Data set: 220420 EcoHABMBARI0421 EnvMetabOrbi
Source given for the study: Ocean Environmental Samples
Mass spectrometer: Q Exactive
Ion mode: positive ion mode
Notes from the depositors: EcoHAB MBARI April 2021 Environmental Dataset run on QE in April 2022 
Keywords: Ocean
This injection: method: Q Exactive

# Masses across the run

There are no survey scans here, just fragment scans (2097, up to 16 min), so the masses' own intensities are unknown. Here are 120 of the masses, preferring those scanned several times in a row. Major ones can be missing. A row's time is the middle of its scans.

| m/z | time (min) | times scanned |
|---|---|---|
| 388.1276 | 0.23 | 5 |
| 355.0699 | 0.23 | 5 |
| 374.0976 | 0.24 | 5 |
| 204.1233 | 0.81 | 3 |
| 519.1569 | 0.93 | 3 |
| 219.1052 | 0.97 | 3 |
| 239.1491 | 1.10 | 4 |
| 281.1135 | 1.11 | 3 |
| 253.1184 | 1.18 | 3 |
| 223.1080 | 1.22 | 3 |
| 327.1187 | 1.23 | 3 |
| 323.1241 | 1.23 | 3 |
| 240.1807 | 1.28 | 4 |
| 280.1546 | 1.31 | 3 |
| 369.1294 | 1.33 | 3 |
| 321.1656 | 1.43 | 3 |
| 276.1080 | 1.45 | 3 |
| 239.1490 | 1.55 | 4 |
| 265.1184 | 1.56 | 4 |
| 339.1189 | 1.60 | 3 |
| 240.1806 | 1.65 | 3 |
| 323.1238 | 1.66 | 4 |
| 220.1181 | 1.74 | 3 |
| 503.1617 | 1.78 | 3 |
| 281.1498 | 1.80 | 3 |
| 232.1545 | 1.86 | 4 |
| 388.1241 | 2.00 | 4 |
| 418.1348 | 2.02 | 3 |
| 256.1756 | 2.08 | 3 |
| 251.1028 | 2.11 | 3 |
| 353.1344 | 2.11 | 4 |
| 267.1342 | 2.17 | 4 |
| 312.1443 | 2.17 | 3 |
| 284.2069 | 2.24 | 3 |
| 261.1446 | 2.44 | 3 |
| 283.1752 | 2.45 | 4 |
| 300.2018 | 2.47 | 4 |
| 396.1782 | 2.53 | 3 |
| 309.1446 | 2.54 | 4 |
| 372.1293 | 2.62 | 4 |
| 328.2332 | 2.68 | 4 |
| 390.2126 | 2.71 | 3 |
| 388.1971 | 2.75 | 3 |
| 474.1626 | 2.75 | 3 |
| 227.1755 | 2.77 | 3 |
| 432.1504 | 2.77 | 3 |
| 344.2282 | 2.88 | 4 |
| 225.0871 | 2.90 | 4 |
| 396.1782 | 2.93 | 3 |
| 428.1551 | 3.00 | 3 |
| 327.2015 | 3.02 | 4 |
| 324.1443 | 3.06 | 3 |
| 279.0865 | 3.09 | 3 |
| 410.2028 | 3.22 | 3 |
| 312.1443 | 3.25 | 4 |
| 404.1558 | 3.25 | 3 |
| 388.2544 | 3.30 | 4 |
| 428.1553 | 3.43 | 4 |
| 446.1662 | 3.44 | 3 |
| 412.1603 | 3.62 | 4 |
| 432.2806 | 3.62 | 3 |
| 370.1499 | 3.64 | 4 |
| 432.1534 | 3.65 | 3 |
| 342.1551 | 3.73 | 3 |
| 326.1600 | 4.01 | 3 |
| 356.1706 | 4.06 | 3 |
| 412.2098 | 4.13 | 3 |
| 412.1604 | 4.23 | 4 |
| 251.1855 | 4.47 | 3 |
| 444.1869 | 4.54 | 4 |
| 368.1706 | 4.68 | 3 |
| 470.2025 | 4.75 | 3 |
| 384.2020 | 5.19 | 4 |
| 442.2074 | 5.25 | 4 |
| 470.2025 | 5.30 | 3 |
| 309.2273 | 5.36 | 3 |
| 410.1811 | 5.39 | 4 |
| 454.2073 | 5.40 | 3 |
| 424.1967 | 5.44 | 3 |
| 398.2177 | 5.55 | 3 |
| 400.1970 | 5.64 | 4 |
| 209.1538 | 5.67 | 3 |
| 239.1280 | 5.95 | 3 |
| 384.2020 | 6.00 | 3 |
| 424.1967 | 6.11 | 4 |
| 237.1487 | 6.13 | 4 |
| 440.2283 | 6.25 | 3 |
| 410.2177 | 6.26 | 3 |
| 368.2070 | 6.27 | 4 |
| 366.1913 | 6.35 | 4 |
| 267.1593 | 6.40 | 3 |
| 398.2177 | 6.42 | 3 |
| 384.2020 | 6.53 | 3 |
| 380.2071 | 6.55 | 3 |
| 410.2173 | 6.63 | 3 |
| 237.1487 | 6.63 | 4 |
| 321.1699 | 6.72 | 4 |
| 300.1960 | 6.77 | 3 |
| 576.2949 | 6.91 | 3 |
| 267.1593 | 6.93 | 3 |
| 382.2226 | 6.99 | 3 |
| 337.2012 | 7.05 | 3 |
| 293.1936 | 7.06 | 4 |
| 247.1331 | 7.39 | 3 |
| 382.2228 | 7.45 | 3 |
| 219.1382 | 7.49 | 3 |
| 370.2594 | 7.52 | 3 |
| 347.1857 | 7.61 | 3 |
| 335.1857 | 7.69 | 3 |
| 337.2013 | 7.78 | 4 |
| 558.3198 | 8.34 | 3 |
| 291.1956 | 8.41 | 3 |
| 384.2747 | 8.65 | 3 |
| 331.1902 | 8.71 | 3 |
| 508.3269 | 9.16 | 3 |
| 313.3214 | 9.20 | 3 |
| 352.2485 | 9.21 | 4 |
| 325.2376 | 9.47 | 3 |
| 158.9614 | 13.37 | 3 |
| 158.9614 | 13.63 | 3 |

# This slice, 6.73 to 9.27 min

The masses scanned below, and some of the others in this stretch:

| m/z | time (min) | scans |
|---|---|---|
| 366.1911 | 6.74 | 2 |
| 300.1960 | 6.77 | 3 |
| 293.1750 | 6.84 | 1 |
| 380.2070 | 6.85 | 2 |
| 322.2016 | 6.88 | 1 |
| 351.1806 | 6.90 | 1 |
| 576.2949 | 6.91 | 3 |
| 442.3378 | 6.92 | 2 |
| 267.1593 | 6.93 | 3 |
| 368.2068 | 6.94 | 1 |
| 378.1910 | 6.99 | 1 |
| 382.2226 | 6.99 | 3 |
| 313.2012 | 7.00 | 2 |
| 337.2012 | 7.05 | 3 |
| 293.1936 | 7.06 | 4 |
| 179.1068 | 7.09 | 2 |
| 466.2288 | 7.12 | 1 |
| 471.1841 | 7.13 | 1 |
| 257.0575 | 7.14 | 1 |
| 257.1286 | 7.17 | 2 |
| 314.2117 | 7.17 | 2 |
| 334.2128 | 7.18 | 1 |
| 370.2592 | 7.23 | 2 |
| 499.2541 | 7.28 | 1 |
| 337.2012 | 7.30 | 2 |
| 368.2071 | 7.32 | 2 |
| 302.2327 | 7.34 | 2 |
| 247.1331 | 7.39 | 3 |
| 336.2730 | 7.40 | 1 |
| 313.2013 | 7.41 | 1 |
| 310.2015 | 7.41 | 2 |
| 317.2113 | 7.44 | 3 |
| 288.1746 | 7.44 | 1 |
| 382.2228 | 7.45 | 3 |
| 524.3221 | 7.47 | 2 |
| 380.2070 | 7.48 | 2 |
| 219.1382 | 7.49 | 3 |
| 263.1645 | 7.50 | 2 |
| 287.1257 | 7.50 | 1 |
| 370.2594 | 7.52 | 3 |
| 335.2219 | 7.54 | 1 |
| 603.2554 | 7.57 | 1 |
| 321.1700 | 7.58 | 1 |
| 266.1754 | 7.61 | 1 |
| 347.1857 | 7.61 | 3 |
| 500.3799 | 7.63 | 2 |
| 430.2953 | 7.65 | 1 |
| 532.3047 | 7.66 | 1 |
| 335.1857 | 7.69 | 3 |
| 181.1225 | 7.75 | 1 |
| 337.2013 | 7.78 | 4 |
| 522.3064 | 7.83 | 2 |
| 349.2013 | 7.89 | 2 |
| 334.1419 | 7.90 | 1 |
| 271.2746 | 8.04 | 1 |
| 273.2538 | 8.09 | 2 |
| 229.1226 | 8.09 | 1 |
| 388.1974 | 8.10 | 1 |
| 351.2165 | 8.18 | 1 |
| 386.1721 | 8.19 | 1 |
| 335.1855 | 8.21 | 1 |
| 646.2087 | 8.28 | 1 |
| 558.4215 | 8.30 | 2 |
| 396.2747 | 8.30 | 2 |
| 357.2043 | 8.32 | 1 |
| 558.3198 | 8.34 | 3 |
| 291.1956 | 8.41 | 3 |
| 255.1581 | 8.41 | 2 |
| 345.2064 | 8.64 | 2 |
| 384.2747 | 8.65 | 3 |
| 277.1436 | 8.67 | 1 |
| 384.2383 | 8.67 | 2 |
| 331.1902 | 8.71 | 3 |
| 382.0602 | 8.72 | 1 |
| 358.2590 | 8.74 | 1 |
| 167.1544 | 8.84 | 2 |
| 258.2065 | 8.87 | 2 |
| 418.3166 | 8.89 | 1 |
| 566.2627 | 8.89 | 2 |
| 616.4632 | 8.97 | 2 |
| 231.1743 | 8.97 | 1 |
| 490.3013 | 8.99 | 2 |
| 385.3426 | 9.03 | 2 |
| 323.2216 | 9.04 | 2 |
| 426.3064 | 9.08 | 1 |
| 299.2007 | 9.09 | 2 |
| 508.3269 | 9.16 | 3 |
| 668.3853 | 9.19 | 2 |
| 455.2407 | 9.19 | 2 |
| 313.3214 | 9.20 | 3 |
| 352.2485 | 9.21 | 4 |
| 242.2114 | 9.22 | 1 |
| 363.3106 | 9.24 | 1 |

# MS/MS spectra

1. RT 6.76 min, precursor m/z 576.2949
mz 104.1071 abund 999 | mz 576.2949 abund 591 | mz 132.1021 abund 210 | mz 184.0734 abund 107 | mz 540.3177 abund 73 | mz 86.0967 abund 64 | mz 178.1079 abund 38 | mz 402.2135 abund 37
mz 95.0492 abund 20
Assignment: Fragments with one fitting formula: 132.1021 C6H14NO2+, 104.1071 C5H14NO+, 86.0967 C5H12N+. No formula scored well. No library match.

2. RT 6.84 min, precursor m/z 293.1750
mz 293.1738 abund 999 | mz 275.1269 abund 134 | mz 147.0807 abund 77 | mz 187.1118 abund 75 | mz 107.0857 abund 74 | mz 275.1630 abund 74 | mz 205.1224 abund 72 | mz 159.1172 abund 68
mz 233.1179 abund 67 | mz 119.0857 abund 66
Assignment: The ion is C17H25O4+. Estimated probability 0.99.
Fragment ions: 107.0857: C8H11+ | 119.0857: C9H11+ | 147.0807: C10H11O+ | 159.1172: C12H15+ | 187.1118: C13H15O+ | 205.1224: C13H17O2+ (loss of C4H8O2) | 233.1179: C14H17O3+ (loss of C3H8O) | 293.1738: precursor

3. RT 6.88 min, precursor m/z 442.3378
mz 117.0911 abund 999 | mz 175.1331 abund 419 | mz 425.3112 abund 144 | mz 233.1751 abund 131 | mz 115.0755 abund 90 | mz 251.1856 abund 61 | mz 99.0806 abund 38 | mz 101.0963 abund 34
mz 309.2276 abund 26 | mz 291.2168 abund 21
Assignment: [M+NH4]+ of C21H44O8, probably PPG (7), CC(O)COC(C)COC(C)COC(C)COC(C)COC(C)COC(C)CO. Estimated probability 0.76.
Fragment ions: 115.0755: C6H11O2+ | 117.0911: C6H13O2+ | 175.1331: C9H19O3+ | 233.1751: C12H25O4+ | 251.1856: C12H27O5+ | 425.3112: C21H45O8+ (loss of NH3)
Chance of each structure for C21H44O8 [M+NH4]+: PPG (7), CC(O)COC(C)COC(C)COC(C)COC(C)COC(C)COC(C)CO (0.76) | CC(O)COCC(C)OCC(C)OCC(C)OCC(C)OCC(C)OCC(C)O (0.04) | other (0.20)

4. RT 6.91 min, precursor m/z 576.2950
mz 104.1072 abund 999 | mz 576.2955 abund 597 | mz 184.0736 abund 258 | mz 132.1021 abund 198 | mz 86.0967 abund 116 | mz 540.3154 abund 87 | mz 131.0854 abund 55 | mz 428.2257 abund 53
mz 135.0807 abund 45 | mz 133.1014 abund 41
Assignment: Candidate ion formulas, none certain: C26H46N3O9S+, score 0.55; C34H42NO7+, score 0.10. The first would be C26H45N3O9S as [M+H]+. If C26H46N3O9S+: fragments: 428.2257 C25H34NO3S+, 135.0807 C9H11O+, 133.1014 C10H13+, 132.1021 C6H14NO2+, 131.0854 C10H11+, 104.1072 C5H14NO+, 86.0967 C5H12N+. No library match.

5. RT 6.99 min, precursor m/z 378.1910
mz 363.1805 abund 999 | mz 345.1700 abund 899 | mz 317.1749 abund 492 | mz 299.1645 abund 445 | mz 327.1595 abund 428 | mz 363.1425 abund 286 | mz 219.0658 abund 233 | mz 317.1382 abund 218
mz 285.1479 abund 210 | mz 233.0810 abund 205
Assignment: Tentative composition C20H28NO6+. Estimated probability 0.74.
Fragment ions: 219.0658: C12H11O4+ | 233.0810: C13H13O4+ | 285.1479: C18H21O3+ (loss of C2H7NO3) | 299.1645: C19H23O3+ (loss of CH5NO3) | 317.1382: C18H21O5+ (loss of C2H7NO) | 317.1749: C19H25O4+ (loss of CH3NO2)

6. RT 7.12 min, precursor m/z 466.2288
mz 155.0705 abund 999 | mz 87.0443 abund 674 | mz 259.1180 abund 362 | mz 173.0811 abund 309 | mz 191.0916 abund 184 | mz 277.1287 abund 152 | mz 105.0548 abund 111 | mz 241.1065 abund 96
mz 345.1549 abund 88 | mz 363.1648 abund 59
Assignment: [M+NH4]+ of C20H32O11, probably CC(O)CC(=O)OC(C)CC(=O)OC(C)CC(=O)OC(C)CC(=O)OC(C)CC(=O)O. Estimated probability 0.73. Likely class: Carboxylic acids and derivatives.
Fragment ions: 87.0443: C4H7O2+ | 105.0548: C4H9O3+ | 155.0705: C8H11O3+ | 173.0811: C8H13O4+ | 191.0916: C8H15O5+ | 241.1065: C12H17O5+ | 259.1180: C12H19O6+ | 277.1287: C12H21O7+ | 345.1549: C16H25O8+ | 363.1648: C16H27O9+
Chance of each structure for C20H32O11 [M+NH4]+: CC(O)CC(=O)OC(C)CC(=O)OC(C)CC(=O)OC(C)CC(=O)OC(C)CC(=O)O (0.73) | other (0.27)

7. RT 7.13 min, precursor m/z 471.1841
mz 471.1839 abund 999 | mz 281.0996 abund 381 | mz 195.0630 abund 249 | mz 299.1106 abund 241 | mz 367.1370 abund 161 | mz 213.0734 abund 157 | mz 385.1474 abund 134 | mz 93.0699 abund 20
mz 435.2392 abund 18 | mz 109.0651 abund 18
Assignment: Appears at about the same time as scan 6, and together they fit one molecule, C20H32O11, as [M+NH4]+ there and [M+Na]+ here. [M+Na]+ of C20H32O11, probably CC(O)CC(=O)OC(C)CC(=O)OC(C)CC(=O)OC(C)CC(=O)OC(C)CC(=O)O. Estimated probability 0.77. Likely class: Carboxylic acids and derivatives.
Fragment ions: 93.0699: C7H9+ | 109.0651: C7H9O+ | 195.0630: C8H12NaO4+ | 213.0734: C8H14NaO5+ | 281.0996: C12H18NaO6+ | 299.1106: C12H20NaO7+ | 367.1370: C16H24NaO8+ | 385.1474: C16H26NaO9+ (loss of C4H6O2) | 471.1839: precursor
Chance of each structure for C20H32O11 [M+Na]+: CC(O)CC(=O)OC(C)CC(=O)OC(C)CC(=O)OC(C)CC(=O)OC(C)CC(=O)O (0.77) | other (0.23)

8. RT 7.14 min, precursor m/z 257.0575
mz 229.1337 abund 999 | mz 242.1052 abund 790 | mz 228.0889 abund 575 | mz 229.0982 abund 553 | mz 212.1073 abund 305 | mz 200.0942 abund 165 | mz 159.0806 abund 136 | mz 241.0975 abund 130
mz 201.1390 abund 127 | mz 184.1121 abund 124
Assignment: Losses from the precursor: H3PO4 to 159.0806. No formula scored well. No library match.

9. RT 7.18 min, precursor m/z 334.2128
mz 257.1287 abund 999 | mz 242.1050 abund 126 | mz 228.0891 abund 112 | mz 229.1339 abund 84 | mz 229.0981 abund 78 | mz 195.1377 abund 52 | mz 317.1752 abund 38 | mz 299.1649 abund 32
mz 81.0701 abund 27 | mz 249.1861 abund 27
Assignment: Tentative composition C18H28N3O3+. This spectrum alone may not be enough to confirm it. Estimated probability 0.66.
Fragment ions: 195.1377: C12H19O2+ | 229.1339: C14H17N2O+ | 257.1287: C15H17N2O2+
Chance of each structure for C18H27N3O3 [M+H]+: CC(=O)NCCCNCCCCNC(=O)C=Cc1ccc(O)cc1 (in silico) (0.08) | CC(=O)NCCCCNCCCNC(=O)C=Cc1ccc(O)cc1 (in silico) (0.04) | other (0.88)

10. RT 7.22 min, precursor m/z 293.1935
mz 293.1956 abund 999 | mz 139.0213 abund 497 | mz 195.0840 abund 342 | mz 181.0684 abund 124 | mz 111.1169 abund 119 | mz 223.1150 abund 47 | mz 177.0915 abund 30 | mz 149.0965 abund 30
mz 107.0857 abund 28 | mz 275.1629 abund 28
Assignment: Fragments with one fitting formula: 149.0965 C10H13O+, 111.1169 C8H15+, 107.0857 C8H11+. Candidate ion formulas, none certain: C18H29OS+, score 0.27. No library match.

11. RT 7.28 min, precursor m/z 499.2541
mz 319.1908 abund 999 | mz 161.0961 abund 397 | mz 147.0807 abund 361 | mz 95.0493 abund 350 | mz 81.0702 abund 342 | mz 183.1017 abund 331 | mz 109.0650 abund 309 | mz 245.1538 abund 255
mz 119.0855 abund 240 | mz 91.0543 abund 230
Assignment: Ion C25H39O10+, likely [M+H]+ of C25H38O10; structure open. Estimated probability 0.77.
Fragment ions: 81.0702: C6H9+ | 91.0543: C7H7+ | 95.0493: C6H7O+ | 109.0650: C7H9O+ | 119.0855: C9H11+ | 147.0807: C10H11O+ | 161.0961: C11H13O+ | 183.1017: C10H15O3+ | 245.1538: C16H21O2+ | 319.1908: C19H27O4+

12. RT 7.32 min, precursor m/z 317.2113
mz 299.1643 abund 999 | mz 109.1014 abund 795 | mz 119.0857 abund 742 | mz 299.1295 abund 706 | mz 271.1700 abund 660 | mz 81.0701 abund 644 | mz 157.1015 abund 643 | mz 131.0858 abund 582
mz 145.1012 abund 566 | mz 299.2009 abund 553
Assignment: The ion is C20H29O3+. Estimated probability 1.00.
Fragment ions: 81.0701: C6H9+ | 109.1014: C8H13+ | 119.0857: C9H11+ | 131.0858: C10H11+ | 145.1012: C11H13+ | 157.1015: C12H13+ | 271.1700: C18H23O2+ (loss of C2H6O) | 299.2009: C20H27O2+ (loss of H2O)

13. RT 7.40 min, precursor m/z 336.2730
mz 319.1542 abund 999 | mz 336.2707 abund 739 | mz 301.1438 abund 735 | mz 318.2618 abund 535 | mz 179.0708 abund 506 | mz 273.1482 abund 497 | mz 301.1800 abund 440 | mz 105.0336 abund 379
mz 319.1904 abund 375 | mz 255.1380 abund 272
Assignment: Tentative composition C20H35N2O2+. The selected precursor is its M+1 isotope peak.

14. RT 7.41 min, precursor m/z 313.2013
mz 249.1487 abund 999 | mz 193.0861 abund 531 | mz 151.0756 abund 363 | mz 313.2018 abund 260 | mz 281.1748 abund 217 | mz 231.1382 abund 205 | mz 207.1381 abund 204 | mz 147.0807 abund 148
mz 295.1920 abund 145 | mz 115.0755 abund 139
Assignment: Ion C17H29O5+, likely [M+H]+ of C17H28O5; structure open. Estimated probability 0.83.
Fragment ions: 115.0755: C6H11O2+ | 147.0807: C10H11O+ | 151.0756: C9H11O2+ | 207.1381: C13H19O2+ | 231.1382: C15H19O2+ | 249.1487: C15H21O3+ | 281.1748: C16H25O4+ (loss of CH4O) | 313.2018: precursor
Chance of each structure for C17H28O5 [M+H]+: Arteether, CCOC1OC2OC3(C)CCC4C(C)CCC(C1C)C24OO3 (0.11) | methyl 9-(2-methoxy-3,4-dimethyl-5-oxofuran-2-yl)nonanoate, COC(=O)CCCCCCCCC1(OC)OC(=O)C(C)=C1C (0.10) | other (0.79)

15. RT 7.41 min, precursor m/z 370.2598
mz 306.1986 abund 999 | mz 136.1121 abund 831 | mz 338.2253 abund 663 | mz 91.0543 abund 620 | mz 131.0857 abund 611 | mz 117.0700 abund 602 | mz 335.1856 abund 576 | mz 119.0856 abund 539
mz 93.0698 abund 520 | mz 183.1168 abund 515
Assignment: The ion is C20H36NO5+. Estimated probability 0.97.
Fragment ions: 91.0543: C7H7+ | 93.0698: C7H9+ | 117.0700: C9H9+ | 119.0856: C9H11+ | 131.0857: C10H11+ | 183.1168: C14H15+

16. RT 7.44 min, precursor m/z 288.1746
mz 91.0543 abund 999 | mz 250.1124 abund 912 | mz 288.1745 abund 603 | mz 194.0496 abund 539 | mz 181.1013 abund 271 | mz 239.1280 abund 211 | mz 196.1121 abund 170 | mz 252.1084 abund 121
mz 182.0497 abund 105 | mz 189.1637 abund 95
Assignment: [M+H]+ of C21H21N; best candidate, uncertain: Tribenzylamine, c1ccc(CN(Cc2ccccc2)Cc2ccccc2)cc1.

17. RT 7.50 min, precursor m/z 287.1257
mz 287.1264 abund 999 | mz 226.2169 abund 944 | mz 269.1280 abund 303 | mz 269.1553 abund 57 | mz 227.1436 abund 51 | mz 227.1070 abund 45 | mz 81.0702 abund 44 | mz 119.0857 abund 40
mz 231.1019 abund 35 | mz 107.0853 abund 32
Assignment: The ion is C15H20NaO4+. Another ion of the same compound would help confirm this.

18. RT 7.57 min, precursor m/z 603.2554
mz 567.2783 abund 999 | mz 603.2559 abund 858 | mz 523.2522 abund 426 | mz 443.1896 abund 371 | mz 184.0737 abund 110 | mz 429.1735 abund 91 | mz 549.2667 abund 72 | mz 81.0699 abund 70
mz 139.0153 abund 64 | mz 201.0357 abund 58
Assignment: Losses from the precursor: HCl to 567.2783. Fragments with one fitting formula: 81.0699 C6H9+. No formula scored well. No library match.

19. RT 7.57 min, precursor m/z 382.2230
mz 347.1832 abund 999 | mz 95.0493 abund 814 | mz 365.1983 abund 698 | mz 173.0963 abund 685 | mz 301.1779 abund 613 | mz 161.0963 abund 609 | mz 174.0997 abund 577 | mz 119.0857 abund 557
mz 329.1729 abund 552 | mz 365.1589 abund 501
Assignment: Ion C20H32NO6+, likely [M+NH4]+ of C20H28O6; structure open. Estimated probability 0.97.
Fragment ions: 95.0493: C6H7O+ | 119.0857: C9H11+ | 161.0963: C11H13O+ | 173.0963: C12H13O+

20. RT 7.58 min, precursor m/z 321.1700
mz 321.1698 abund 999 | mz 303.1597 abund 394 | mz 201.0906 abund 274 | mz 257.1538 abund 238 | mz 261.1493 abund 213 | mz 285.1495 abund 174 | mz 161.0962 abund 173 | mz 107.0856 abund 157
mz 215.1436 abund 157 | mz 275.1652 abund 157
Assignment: Ion C18H25O5+, likely [M+H]+ of C18H24O5; structure open. Estimated probability 0.84.
Fragment ions: 107.0856: C8H11+ | 161.0962: C11H13O+ | 201.0906: C13H13O2+ | 215.1436: C15H19O+ | 257.1538: C17H21O2+ (loss of CH2O2 + H2O) | 261.1493: C16H21O3+ (loss of C2H4O2) | 275.1652: C17H23O3+ (loss of CH2O2) | 285.1495: C18H21O3+ (loss of 2 H2O) | 303.1597: C18H23O4+ (loss of H2O) | 321.1698: precursor

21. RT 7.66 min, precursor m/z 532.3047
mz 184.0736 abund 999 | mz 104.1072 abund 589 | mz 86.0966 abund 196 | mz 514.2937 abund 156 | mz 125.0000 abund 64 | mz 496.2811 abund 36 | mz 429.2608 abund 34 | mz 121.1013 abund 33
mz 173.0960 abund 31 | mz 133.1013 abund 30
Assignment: Likely the lipid PC 18:3 (C26H46NO8P, [M+H]+). Estimated probability 0.75.
Fragment ions: 86.0966: C5H12N+ | 104.1072: C5H14NO+ | 125.0000: C2H6O4P+ | 184.0736: C5H15NO4P+ | 514.2937: C26H45NO7P+ (loss of H2O)

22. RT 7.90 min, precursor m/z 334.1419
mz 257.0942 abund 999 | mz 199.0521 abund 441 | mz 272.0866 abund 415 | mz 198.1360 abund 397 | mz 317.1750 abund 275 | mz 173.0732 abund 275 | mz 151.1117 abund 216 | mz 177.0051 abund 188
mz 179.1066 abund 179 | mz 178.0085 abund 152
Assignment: Fragments with one fitting formula: 151.1117 C10H15O+. No formula scored well. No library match.

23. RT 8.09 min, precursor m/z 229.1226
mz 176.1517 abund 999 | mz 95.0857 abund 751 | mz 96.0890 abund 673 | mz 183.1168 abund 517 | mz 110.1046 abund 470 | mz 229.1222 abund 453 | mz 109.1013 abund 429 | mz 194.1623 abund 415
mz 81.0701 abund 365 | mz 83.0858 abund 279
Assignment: Ion C15H17O2+, likely [M+H]+ of C15H16O2; structure open.

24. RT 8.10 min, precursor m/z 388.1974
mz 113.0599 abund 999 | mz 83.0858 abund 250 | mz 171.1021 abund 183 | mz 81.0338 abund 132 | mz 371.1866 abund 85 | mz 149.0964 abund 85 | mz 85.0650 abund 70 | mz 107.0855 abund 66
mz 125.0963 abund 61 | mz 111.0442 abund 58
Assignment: Tentative composition C18H30NO8+. Estimated probability 0.51.
Fragment ions: 81.0338: C5H5O+ | 83.0858: C6H11+ | 85.0650: C5H9O+ | 107.0855: C8H11+ | 111.0442: C6H7O2+ | 113.0599: C6H9O2+ | 125.0963: C8H13O+ | 149.0964: C10H13O+ | 171.1021: C9H15O3+

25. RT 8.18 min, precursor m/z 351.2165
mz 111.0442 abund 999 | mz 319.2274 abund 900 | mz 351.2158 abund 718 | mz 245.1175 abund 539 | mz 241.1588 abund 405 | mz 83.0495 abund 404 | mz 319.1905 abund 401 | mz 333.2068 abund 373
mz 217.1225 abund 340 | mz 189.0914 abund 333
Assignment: Ion C20H31O5+, likely [M+H]+ of C20H30O5; structure open. Estimated probability 0.72.
Fragment ions: 83.0495: C5H7O+ | 111.0442: C6H7O2+ | 189.0914: C12H13O2+ | 217.1225: C14H17O2+ | 241.1588: C17H21O+ | 319.1905: C19H27O4+ (loss of CH4O) | 333.2068: C20H29O4+ (loss of H2O) | 351.2158: precursor

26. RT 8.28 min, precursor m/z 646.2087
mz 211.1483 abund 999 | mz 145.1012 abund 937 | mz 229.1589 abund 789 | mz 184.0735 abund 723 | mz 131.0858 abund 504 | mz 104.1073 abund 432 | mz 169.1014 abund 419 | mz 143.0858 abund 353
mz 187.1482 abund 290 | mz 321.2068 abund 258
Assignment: Fragments with one fitting formula: 169.1014 C13H13+, 145.1012 C11H13+, 143.0858 C11H11+, 131.0858 C10H11+, 104.1073 C5H14NO+. Candidate ion formulas, none certain: C38H32NO9+, score 0.15. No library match.

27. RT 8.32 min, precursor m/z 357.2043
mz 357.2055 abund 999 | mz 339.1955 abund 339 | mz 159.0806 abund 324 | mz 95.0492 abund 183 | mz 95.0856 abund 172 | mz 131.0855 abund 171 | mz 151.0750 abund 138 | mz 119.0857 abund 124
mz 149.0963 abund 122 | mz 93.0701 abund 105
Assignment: Fragments with one fitting formula: 149.0963 C10H13O+, 131.0855 C10H11+, 119.0857 C9H11+, 95.0856 C7H11+, 95.0492 C6H7O+, 93.0701 C7H9+. No formula scored well. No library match.

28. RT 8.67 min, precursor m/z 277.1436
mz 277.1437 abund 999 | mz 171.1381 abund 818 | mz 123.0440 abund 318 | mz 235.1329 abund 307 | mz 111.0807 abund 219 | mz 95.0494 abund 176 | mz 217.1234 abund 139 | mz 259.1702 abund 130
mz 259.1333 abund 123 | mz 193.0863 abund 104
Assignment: The ion is C16H21O4+. Estimated probability 0.99.
Fragment ions: 95.0494: C6H7O+ | 111.0807: C7H11O+ | 123.0440: C7H7O2+ | 193.0863: C11H13O3+ (loss of C5H8O) | 217.1234: C14H17O2+ (loss of C2H4O2) | 235.1329: C14H19O3+ (loss of C2H2O) | 259.1333: C16H19O3+ (loss of H2O) | 277.1437: precursor

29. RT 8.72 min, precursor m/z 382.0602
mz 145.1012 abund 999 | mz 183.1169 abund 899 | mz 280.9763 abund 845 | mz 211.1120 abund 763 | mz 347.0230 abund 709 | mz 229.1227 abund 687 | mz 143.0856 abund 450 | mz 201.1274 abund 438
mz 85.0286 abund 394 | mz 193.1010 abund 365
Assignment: Losses from the precursor: H2O + NH3 to 347.0230. Fragments with one fitting formula: 145.1012 C11H13+, 143.0856 C11H11+, 85.0286 C4H5O2+. Candidate ion formulas, none certain: C16H14ClFN3O5+, score 0.28. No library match.

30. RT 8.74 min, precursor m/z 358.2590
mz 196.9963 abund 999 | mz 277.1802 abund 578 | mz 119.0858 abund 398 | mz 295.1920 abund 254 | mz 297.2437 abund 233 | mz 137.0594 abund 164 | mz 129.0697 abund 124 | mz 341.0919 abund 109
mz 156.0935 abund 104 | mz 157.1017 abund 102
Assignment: Ion C19H36NO5+, likely [M+NH4]+ of C19H32O5; structure open. Estimated probability 0.96.
Fragment ions: 119.0858: C9H11+ | 129.0697: C10H9+ | 137.0594: C8H9O2+ | 156.0935: C12H12+• | 157.1017: C12H13+ | 277.1802: C17H25O3+ | 297.2437: C18H33O3+ (loss of CH3NO2)

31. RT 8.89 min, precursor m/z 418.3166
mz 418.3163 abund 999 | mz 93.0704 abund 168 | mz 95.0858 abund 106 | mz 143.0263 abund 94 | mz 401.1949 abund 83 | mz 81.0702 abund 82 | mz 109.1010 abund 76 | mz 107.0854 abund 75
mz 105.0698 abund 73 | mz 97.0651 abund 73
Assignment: Fragments with one fitting formula: 109.1010 C8H13+, 107.0854 C8H11+, 105.0698 C8H9+, 97.0651 C6H9O+, 95.0858 C7H11+, 93.0704 C7H9+, 81.0702 C6H9+. No formula scored well. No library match.

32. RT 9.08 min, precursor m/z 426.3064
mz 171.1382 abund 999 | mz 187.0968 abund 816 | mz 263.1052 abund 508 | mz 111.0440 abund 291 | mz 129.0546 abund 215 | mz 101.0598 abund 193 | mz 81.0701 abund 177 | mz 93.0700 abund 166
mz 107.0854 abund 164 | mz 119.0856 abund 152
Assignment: Fragments with one fitting formula: 171.1382 C10H19O2+, 129.0546 C6H9O3+, 119.0856 C9H11+, 111.0440 C6H7O2+, 107.0854 C8H11+, 101.0598 C5H9O2+, 93.0700 C7H9+, 81.0701 C6H9+. No formula scored well. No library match.

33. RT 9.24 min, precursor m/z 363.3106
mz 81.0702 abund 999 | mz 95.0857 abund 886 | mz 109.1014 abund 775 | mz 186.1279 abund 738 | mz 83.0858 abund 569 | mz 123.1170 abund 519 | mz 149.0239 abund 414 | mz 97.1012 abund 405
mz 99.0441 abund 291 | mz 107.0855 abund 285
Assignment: Tentative composition C20H43O5+. This spectrum alone may not be enough to confirm it. Estimated probability 0.66.
Fragment ions: 81.0702: C6H9+ | 83.0858: C6H11+ | 95.0857: C7H11+ | 97.1012: C7H13+ | 99.0441: C5H7O2+ | 107.0855: C8H11+ | 109.1014: C8H13+ | 123.1170: C9H15+

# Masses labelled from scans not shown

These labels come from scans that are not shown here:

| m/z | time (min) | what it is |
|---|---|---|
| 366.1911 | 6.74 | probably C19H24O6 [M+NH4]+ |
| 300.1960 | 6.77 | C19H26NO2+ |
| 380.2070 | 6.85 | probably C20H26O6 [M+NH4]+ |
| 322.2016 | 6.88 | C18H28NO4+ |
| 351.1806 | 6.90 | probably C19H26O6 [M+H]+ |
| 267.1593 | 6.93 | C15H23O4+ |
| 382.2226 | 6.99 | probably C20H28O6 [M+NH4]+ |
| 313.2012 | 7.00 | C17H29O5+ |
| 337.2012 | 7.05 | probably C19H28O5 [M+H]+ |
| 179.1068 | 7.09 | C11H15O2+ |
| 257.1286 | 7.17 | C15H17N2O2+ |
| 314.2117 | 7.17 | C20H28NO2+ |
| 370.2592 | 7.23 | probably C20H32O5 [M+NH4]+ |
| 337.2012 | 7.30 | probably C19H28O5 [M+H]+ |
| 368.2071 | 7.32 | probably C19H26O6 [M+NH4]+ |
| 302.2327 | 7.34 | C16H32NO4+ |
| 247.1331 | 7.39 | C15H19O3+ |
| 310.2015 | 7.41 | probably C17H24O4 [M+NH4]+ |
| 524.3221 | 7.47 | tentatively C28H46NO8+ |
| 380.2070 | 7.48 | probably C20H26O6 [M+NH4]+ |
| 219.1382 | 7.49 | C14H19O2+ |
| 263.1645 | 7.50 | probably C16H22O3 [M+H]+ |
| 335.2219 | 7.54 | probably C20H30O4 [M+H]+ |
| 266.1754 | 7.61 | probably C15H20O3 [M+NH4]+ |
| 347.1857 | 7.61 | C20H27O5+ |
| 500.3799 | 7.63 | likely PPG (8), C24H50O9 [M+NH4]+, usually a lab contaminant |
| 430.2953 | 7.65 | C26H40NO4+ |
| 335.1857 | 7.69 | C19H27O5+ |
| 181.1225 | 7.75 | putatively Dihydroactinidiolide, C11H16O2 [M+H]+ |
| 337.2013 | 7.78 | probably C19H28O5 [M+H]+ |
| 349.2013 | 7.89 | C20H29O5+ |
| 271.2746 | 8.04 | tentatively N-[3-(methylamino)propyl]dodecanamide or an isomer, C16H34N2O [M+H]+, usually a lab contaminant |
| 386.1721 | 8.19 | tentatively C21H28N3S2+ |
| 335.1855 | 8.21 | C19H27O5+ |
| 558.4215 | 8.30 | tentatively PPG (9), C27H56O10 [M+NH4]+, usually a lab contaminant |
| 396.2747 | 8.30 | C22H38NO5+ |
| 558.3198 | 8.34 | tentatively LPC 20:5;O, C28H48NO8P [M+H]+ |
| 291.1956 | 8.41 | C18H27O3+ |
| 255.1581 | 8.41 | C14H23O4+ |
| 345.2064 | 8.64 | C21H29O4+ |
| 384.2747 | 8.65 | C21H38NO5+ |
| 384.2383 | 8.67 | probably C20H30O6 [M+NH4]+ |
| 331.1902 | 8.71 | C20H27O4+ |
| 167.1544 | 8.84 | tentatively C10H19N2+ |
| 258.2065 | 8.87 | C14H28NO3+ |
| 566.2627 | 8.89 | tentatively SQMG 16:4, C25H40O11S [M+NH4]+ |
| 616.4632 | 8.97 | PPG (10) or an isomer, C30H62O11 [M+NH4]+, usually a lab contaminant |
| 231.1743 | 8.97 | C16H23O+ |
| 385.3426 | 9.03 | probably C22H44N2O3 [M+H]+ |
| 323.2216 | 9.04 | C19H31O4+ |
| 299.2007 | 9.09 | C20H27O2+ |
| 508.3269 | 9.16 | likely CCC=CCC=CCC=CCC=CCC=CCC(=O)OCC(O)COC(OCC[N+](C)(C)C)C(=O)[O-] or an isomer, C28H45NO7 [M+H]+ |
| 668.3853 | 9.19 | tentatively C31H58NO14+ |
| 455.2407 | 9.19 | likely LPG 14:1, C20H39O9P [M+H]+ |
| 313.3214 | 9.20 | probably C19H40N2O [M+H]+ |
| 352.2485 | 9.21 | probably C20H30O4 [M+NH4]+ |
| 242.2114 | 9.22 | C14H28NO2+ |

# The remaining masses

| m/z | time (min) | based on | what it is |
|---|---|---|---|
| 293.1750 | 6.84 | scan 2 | C17H25O4+ |
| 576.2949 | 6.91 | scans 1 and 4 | unknown |
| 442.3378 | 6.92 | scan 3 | likely PPG (7), C21H44O8 [M+NH4]+, usually a lab contaminant |
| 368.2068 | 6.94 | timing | probably [M+NH4]+ of the molecule that gives 351.1806 (C19H26O6) |
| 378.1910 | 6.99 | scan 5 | tentatively C20H28NO6+ |
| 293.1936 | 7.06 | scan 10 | unknown |
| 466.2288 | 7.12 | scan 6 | likely CC(O)CC(=O)OC(C)CC(=O)OC(C)CC(=O)OC(C)CC(=O)OC(C)CC(=O)O, C20H32O11 [M+NH4]+ |
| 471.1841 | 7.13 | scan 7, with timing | probably [M+Na]+ of the molecule that gives 466.2288 (C20H32O11) |
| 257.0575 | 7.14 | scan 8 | unknown |
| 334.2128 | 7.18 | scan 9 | tentatively C18H28N3O3+ |
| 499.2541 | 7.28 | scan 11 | probably C25H38O10 [M+H]+ |
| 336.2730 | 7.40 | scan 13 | perhaps an isotope peak of C20H35N2O2+ |
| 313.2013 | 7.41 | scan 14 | probably C17H28O5 [M+H]+ |
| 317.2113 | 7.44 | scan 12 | C20H29O3+ |
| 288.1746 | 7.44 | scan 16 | tentatively Tribenzylamine, C21H21N [M+H]+, usually a lab contaminant |
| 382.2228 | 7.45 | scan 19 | probably C20H28O6 [M+NH4]+ |
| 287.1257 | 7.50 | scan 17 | probably C15H20NaO4+ |
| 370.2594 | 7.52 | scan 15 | C20H36NO5+ |
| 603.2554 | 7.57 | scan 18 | unknown |
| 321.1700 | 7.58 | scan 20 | probably C18H24O5 [M+H]+ |
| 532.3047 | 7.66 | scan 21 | likely PC 18:3, C26H46NO8P [M+H]+ |
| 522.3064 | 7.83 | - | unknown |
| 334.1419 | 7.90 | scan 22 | unknown |
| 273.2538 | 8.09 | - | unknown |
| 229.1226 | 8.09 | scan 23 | probably C15H16O2 [M+H]+ |
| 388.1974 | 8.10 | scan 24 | tentatively C18H30NO8+ |
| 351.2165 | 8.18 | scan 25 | probably C20H30O5 [M+H]+ |
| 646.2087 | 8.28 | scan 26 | unknown |
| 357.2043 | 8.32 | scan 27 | unknown |
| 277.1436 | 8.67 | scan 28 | C16H21O4+ |
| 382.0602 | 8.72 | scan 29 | unknown |
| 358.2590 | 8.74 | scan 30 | probably C19H32O5 [M+NH4]+ |
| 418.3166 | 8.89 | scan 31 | unknown |
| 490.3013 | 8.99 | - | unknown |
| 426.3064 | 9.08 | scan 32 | unknown |
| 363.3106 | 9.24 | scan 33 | tentatively C20H43O5+ |

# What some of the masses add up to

- At 6.90 min, 2 masses probably come from one molecule, C19H26O6: 351.1806 [M+H]+ and 368.2068 [M+NH4]+.
- At 7.12 min, 2 masses probably come from one molecule, likely CC(O)CC(=O)OC(C)CC(=O)OC(C)CC(=O)OC(C)CC(=O)OC(C)CC(=O)O (C20H32O11): 466.2288 [M+NH4]+ and 471.1841 [M+Na]+.